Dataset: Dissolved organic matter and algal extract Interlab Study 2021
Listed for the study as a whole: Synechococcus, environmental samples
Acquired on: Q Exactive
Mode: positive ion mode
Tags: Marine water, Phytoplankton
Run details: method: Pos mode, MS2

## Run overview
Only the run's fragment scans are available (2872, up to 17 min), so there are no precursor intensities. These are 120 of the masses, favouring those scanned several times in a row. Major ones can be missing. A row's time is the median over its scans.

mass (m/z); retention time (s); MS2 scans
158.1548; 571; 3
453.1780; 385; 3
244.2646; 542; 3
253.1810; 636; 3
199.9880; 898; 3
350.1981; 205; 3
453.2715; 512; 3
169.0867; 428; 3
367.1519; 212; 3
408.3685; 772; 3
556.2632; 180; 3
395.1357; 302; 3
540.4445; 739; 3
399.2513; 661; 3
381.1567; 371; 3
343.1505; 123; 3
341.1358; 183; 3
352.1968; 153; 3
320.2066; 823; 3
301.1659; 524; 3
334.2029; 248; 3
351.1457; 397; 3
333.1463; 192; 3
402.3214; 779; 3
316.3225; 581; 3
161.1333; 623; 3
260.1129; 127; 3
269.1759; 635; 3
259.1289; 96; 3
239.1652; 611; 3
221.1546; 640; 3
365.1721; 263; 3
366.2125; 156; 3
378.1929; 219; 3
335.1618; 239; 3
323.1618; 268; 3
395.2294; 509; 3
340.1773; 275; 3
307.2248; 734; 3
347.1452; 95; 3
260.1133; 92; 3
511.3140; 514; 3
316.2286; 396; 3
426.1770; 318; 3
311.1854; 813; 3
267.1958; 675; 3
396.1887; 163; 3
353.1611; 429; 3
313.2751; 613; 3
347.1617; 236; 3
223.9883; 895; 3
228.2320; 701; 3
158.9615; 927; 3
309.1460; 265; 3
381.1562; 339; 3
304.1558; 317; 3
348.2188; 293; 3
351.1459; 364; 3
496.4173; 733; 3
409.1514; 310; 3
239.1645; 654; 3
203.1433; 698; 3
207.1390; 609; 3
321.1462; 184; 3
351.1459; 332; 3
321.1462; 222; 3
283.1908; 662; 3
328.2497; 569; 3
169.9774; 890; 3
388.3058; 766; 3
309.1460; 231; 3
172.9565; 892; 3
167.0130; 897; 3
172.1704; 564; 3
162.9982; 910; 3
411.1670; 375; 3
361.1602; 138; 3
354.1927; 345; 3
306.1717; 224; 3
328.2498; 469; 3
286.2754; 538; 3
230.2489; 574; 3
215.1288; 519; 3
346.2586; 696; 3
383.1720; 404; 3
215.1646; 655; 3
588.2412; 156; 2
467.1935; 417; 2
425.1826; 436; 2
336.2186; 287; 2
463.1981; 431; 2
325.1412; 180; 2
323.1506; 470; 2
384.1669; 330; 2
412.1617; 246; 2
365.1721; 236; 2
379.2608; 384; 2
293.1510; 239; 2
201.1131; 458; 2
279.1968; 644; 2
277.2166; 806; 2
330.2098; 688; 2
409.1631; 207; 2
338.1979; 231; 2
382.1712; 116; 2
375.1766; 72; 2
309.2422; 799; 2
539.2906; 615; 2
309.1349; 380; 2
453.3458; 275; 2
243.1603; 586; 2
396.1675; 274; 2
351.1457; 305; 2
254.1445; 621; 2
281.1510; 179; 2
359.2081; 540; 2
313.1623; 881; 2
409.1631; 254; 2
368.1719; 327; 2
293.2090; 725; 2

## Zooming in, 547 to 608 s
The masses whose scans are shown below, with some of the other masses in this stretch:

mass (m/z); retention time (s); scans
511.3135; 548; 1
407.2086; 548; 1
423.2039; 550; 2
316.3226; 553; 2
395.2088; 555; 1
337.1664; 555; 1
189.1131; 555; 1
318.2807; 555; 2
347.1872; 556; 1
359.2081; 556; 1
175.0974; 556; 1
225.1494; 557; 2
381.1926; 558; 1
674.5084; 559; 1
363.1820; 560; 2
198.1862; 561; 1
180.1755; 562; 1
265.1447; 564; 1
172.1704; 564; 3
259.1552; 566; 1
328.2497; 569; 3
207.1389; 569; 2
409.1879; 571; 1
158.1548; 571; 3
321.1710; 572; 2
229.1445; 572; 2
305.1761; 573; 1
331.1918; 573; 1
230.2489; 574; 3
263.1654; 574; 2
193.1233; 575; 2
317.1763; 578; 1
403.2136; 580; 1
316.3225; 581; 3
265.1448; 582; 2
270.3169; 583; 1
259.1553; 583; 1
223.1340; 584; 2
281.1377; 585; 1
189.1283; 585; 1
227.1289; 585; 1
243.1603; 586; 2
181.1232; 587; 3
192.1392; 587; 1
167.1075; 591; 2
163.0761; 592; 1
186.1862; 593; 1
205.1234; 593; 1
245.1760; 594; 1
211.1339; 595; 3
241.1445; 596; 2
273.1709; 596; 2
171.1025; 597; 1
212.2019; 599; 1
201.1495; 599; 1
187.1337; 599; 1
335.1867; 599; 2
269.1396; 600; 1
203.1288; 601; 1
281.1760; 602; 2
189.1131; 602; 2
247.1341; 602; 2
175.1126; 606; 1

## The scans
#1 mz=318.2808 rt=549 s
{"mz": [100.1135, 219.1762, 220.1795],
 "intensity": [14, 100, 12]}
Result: Assigned product ions: 219.1762 C15H23O+, 100.1135 C6H14N+. The ion is C21H36NO+. Confidence 1.00.

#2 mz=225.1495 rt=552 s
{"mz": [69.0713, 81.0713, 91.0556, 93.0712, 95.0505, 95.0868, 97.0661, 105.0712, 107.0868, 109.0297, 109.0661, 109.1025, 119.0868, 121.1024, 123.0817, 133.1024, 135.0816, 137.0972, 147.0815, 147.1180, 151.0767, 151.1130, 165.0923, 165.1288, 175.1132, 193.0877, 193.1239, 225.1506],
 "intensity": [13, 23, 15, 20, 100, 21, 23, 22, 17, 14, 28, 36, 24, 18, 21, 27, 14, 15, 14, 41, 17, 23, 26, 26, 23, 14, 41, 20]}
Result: Assigned product ions: 193.1239 C12H17O2+, 147.1180 C11H15+, 95.0505 C6H7O+. Ion C13H21O3+, likely [M+H]+ of C13H20O3; structure open. Confidence 0.79.

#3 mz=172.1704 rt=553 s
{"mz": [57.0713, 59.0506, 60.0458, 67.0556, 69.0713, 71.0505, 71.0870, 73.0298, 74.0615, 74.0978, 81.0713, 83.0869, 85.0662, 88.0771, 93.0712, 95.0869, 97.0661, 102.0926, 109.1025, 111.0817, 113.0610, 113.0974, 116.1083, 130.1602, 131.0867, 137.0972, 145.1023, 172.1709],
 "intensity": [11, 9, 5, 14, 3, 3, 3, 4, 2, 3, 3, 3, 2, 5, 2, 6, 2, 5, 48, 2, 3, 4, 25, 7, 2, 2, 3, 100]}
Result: Assigned ions: 116.1083 C6H14NO+, 109.1025 C8H13+, 67.0556 C5H7+. Ion C10H22NO+, likely [M+H]+ of C10H21NO; structure open. Confidence 0.99.
Candidates for C10H21NO [M+H]+, with the chance of each: N,N-Dibutylacetamide, CCCCN(CCCC)C(C)=O: 0.10; not listed: 0.90

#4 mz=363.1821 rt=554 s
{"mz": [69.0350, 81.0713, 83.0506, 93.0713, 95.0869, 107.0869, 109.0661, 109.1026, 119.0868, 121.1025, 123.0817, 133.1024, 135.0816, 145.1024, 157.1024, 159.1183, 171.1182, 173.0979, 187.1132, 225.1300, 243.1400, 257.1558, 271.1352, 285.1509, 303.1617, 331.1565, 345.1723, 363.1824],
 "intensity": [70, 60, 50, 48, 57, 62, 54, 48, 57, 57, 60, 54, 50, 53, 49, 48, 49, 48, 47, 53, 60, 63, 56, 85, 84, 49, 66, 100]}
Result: Fragment formulas: 345.1723 C20H25O5+, 303.1617 C18H23O4+, 285.1509 C18H21O3+, 69.0350 C4H5O+. The ion is C20H27O6+. Confidence 1.00.

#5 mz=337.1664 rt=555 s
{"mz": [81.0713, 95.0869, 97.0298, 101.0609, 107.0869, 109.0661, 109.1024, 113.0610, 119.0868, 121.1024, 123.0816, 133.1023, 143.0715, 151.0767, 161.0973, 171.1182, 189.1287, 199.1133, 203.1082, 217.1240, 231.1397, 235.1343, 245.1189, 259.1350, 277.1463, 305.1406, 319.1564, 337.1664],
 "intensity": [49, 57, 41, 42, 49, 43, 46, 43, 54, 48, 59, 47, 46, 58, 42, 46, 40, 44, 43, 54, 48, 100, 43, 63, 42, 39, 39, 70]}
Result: Assigned product ions: 259.1350 C16H19O3+, 235.1343 C14H19O3+, 151.0767 C9H11O2+, 95.0869 C7H11+. The ion is C18H25O6+. Confidence 1.00.

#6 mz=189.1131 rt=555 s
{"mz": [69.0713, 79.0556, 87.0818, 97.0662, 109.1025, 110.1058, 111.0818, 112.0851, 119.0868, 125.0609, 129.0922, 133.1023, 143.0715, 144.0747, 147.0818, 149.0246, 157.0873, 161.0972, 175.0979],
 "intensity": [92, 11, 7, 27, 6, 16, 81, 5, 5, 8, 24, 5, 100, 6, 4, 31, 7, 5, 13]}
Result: Assigned product ions: 143.0715 C7H11O3+, 69.0713 C5H9+. Ion C9H17O4+, likely [M+H]+ of C9H16O4; structure open. Confidence 0.95.

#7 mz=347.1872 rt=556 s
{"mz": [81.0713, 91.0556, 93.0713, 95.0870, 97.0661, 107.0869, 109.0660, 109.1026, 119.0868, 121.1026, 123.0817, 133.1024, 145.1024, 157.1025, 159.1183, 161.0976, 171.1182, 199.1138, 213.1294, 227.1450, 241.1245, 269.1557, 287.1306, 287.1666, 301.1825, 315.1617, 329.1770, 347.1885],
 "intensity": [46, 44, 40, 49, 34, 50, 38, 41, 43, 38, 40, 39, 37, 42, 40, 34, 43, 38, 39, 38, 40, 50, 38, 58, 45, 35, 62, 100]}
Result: The ion is C20H27O5+. Confidence 1.00.

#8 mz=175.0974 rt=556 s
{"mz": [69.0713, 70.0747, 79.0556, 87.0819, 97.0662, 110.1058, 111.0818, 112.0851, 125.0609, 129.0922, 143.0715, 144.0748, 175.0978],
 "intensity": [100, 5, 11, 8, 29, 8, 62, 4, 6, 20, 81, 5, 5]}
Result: Assigned product ions: 143.0715 C7H11O3+, 111.0818 C7H11O+, 69.0713 C5H9+. The ion is C8H15O4+. May be an in-source fragment. Confidence 1.00.

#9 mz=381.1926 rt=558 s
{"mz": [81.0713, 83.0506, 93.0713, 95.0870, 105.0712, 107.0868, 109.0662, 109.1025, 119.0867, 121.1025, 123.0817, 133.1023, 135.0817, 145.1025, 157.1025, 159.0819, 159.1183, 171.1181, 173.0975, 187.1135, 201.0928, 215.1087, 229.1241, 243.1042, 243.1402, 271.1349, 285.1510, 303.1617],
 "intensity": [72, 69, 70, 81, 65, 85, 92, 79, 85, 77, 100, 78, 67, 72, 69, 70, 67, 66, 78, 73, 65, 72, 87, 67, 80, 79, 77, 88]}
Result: Ion C20H29O7+, likely [M+H]+ of C20H28O7; structure open. Confidence 0.92.

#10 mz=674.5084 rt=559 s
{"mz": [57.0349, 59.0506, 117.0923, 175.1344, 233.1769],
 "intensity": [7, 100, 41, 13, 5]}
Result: Fragments: 233.1769 C12H25O4+, 175.1344 C9H19O3+, 117.0923 C6H13O2+, 59.0506 C3H7O+, 57.0349 C3H5O+. [M+NH4]+ of C33H68O12: PPG (11), CC(O)COC(C)COC(C)COC(C)COC(C)COC(C)COC(C)COC(C)COC(C)COC(C)COC(C)CO. Confidence 0.91. Likely class: Organooxygen compounds.
Candidates for C33H68O12 [M+NH4]+, with the chance of each: PPG (11), CC(O)COC(C)COC(C)COC(C)COC(C)COC(C)COC(C)COC(C)COC(C)COC(C)COC(C)CO: 0.91; not listed: 0.09

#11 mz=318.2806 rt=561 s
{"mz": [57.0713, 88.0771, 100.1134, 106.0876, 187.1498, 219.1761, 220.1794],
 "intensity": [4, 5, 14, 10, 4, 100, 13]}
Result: Fragment formulas: 219.1761 C15H23O+, 100.1134 C6H14N+, 88.0771 C4H10NO+. The ion is C21H36NO+. Confidence 1.00.

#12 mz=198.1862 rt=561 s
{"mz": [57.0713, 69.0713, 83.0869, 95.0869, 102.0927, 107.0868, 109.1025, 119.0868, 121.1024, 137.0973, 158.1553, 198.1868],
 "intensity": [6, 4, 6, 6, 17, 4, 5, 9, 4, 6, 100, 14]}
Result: Fragments: 158.1553 C9H20NO+, 57.0713 C4H9+. The ion is C12H24NO+. Confidence 1.00.

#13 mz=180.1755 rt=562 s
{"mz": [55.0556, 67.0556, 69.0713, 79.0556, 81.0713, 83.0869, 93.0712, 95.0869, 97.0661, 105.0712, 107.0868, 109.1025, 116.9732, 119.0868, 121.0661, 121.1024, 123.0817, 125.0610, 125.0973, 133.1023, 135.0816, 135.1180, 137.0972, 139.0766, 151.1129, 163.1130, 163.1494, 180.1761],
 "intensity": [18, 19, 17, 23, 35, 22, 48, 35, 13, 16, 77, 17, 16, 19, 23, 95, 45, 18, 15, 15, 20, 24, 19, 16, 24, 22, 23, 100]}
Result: Assigned ions: 107.0868 C8H11+, 95.0869 C7H11+, 93.0712 C7H9+, 81.0713 C6H9+. The ion is C12H22N+. Confidence 1.00.

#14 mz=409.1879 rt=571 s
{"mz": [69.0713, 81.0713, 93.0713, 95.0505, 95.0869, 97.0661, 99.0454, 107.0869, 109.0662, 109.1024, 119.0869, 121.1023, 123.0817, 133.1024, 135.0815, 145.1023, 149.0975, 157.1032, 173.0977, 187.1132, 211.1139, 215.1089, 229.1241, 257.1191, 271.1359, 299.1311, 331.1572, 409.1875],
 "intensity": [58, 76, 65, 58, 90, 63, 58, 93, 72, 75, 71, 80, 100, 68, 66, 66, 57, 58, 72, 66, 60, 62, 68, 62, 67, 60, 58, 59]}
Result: Fragments: 109.1024 C8H13+, 107.0869 C8H11+, 95.0869 C7H11+, 81.0713 C6H9+. Best ion formula, uncertain: C21H29O8+. Confidence 0.57.

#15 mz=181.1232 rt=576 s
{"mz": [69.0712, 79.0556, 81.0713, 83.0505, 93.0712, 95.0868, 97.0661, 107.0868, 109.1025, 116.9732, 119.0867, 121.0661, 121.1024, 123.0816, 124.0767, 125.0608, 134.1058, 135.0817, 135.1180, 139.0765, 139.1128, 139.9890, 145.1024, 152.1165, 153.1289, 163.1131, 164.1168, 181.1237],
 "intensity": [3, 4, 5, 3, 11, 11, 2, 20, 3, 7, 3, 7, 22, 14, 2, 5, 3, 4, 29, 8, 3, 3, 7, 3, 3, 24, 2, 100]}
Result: Likely Dihydroactinidiolide, CC1(C)CCCC2(C)OC(=O)C=C12 or a close isomer (C11H16O2, [M+H]+). Confidence 0.76. Likely class: Benzofurans.
Candidates for C11H16O2 [M+H]+, with the chance of each: Dihydroactinidiolide, CC1(C)CCCC2(C)OC(=O)C=C12: 0.41; not listed: 0.59

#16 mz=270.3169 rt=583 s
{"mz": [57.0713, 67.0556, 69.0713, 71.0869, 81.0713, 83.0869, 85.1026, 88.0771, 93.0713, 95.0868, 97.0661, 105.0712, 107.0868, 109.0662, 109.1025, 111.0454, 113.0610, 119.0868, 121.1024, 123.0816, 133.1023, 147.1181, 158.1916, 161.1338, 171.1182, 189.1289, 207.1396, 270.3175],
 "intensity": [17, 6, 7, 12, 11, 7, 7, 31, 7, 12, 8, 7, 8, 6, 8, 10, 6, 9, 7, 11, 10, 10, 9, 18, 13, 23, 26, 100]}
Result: Fragment formulas: 71.0869 C5H11+, 57.0713 C4H9+. Best ion formula, uncertain: C18H40N+.

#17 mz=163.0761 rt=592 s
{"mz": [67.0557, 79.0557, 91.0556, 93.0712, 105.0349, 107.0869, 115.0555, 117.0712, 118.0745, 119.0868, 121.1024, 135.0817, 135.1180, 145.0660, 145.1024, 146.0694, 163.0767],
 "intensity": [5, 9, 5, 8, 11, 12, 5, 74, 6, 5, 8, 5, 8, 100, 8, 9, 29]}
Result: Fragments: 145.0660 C10H9O+, 117.0712 C9H9+, 107.0869 C8H11+, 105.0349 C7H5O+, 93.0712 C7H9+, 79.0557 C6H7+. Ion C10H11O2+, likely [M+H]+ of C10H10O2; structure open. Confidence 0.77.
Candidates for C10H10O2 [M+H]+, with the chance of each: Benzoylacetone, CC(=O)CC(=O)c1ccccc1: 0.06; 4-oxo-4-phenylbutanal, O=CCCC(=O)c1ccccc1: 0.03; Allyl benzoate, C=CCOC(=O)c1ccccc1: 0.03; not listed: 0.88

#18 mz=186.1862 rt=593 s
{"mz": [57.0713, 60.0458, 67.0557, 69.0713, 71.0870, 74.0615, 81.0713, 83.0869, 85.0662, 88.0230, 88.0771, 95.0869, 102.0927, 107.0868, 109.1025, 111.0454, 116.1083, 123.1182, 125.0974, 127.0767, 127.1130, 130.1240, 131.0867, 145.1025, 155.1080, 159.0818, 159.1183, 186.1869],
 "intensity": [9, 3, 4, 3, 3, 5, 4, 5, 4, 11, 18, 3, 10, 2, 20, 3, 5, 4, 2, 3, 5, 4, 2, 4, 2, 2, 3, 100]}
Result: Peaks explained: 109.1025 C8H13+, 88.0771 C4H10NO+. Ion C11H24NO+, likely [M+H]+ of C11H23NO; structure open. Confidence 0.95.

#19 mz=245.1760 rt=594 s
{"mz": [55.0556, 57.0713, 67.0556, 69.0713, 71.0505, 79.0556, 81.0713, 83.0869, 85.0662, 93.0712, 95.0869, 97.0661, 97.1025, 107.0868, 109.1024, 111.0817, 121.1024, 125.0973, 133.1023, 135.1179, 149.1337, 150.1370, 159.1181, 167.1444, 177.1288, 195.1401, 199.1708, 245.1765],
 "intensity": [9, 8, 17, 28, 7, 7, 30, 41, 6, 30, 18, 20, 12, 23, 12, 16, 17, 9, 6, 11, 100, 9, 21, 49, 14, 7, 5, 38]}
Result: Fragments: 167.1444 C11H19O+, 149.1337 C11H17+, 93.0712 C7H9+, 83.0869 C6H11+, 81.0713 C6H9+, 69.0713 C5H9+. Ion C13H25O4+, likely [M+H]+ of C13H24O4; structure open. Confidence 0.98.
Candidates for C13H24O4 [M+H]+, with the chance of each: 12-methoxy-12-oxododecanoic acid, COC(=O)CCCCCCCCCCC(=O)O: 0.13; Brassylic acid, O=C(O)CCCCCCCCCCCC(=O)O: 0.03; not listed: 0.84

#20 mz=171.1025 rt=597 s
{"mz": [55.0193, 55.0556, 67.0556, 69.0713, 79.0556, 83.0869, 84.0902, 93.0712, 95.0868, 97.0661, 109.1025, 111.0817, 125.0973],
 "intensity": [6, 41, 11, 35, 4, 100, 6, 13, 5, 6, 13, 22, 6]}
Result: Fragment formulas: 111.0817 C7H11O+, 109.1025 C8H13+, 93.0712 C7H9+, 83.0869 C6H11+, 69.0713 C5H9+, 55.0556 C4H7+. The ion is C9H15O3+. Confidence 1.00.

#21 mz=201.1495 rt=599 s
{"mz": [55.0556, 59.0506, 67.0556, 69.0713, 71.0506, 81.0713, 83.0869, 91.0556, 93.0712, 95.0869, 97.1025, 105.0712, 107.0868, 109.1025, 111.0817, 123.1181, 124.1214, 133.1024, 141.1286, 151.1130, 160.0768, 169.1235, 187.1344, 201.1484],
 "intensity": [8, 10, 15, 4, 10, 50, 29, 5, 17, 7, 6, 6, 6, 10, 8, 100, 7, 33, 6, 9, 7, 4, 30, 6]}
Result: Fragment formulas: 187.1344 C10H19O3+, 123.1181 C9H15+, 93.0712 C7H9+, 83.0869 C6H11+, 81.0713 C6H9+, 67.0556 C5H7+. Ion C11H21O3+, likely [M+H]+ of C11H20O3; structure open. Confidence 0.97.
Candidates for C11H20O3 [M+H]+, with the chance of each: Methyl 9-oxodecanoate, COC(=O)CCCCCCCC(C)=O: 0.43; methyl (2S,4S,6R)-2,4,6-trimethyl-7-oxoheptanoate, COC(=O)C(C)CC(C)CC(C)C=O: 0.05; not listed: 0.52

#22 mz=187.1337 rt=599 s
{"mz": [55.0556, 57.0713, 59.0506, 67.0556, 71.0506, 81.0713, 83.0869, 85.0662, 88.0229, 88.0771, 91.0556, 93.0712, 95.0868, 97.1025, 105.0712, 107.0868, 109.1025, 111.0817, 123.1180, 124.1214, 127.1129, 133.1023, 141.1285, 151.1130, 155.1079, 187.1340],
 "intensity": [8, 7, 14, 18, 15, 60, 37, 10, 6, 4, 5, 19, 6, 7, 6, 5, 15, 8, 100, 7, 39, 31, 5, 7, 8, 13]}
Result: Assigned product ions: 123.1180 C9H15+, 81.0713 C6H9+. The ion is C10H19O3+. May be an in-source fragment. Confidence 1.00.

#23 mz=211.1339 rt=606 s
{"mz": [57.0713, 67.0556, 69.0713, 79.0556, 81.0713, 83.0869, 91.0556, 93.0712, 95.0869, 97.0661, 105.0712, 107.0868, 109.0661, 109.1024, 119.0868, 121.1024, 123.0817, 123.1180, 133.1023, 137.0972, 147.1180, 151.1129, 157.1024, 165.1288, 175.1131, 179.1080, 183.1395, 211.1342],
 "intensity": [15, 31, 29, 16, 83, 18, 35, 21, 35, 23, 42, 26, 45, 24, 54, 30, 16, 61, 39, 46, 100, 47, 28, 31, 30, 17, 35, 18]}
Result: Fragment formulas: 147.1180 C11H15+, 123.1180 C9H15+, 119.0868 C9H11+, 81.0713 C6H9+. Tentatively the lipid FA 12:2;O2 (C12H20O4, [M+H-H2O]+). Confidence 0.57.

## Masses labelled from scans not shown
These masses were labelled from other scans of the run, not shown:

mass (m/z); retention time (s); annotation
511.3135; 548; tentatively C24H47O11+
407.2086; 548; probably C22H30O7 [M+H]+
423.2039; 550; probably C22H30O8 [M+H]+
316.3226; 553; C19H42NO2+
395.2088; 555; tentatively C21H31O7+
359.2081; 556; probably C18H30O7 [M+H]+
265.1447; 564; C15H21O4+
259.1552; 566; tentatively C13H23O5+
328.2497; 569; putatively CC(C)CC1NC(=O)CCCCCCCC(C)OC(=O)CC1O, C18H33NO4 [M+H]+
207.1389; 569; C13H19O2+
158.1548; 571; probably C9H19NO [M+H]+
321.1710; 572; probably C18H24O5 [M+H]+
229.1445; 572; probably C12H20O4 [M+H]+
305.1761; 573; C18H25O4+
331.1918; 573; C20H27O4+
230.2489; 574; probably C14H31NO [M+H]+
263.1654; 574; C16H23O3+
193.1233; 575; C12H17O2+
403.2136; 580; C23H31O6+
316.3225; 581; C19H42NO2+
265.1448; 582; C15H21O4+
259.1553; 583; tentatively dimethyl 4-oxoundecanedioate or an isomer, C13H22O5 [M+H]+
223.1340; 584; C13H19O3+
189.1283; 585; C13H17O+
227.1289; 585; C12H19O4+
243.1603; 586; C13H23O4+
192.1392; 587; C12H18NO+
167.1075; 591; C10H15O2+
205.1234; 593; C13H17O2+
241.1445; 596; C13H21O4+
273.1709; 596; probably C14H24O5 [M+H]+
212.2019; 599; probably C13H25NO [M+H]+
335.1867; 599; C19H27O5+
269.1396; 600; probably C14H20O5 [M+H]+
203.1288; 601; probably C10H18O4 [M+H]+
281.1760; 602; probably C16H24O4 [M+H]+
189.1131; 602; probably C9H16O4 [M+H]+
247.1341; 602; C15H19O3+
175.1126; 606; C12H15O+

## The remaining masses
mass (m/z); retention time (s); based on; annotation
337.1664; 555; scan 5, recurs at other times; C18H25O6+ (perhaps background, or a peak's tail)
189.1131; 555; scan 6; probably C9H16O4 [M+H]+
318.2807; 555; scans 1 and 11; C21H36NO+
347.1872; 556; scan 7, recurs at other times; C20H27O5+ (perhaps background, or a peak's tail)
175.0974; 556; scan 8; C8H15O4+
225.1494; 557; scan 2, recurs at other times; probably C13H20O3 [M+H]+ (perhaps background, or a peak's tail)
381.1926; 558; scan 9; probably C20H28O7 [M+H]+
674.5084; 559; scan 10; PPG (11), C33H68O12 [M+NH4]+, usually a lab contaminant
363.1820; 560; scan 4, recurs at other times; C20H27O6+ (perhaps background, or a peak's tail)
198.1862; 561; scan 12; C12H24NO+
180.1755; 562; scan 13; C12H22N+
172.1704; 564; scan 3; probably C10H21NO [M+H]+
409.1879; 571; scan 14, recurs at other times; tentatively C21H29O8+ (perhaps background, or a peak's tail)
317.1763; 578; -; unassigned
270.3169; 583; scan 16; tentatively C18H40N+
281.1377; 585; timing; probably [M+Na]+ of the molecule that gives 259.1553 (tentatively dimethyl 4-oxoundecanedioate or an isomer)
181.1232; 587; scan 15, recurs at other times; likely Dihydroactinidiolide or an isomer, C11H16O2 [M+H]+ (perhaps background, or a peak's tail)
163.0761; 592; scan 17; probably C10H10O2 [M+H]+
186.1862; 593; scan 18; probably C11H23NO [M+H]+
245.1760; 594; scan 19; probably C13H24O4 [M+H]+
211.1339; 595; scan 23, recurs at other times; tentatively FA 12:2;O2, C12H20O4 [M+H-H2O]+ (perhaps background, or a peak's tail)
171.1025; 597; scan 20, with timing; probably [M+H-H2O]+ of the molecule that gives 189.1131 (C9H16O4)
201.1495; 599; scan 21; probably C11H20O3 [M+H]+
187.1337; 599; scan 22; C10H19O3+

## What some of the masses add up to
- At 583 s, 2 masses probably come from one molecule, tentatively dimethyl 4-oxoundecanedioate or an isomer (C13H22O5): 259.1553 [M+H]+ and 281.1377 [M+Na]+.
- At 602 s, 2 masses probably come from one molecule, C9H16O4: 189.1131 [M+H]+ and 171.1025 [M+H-H2O]+.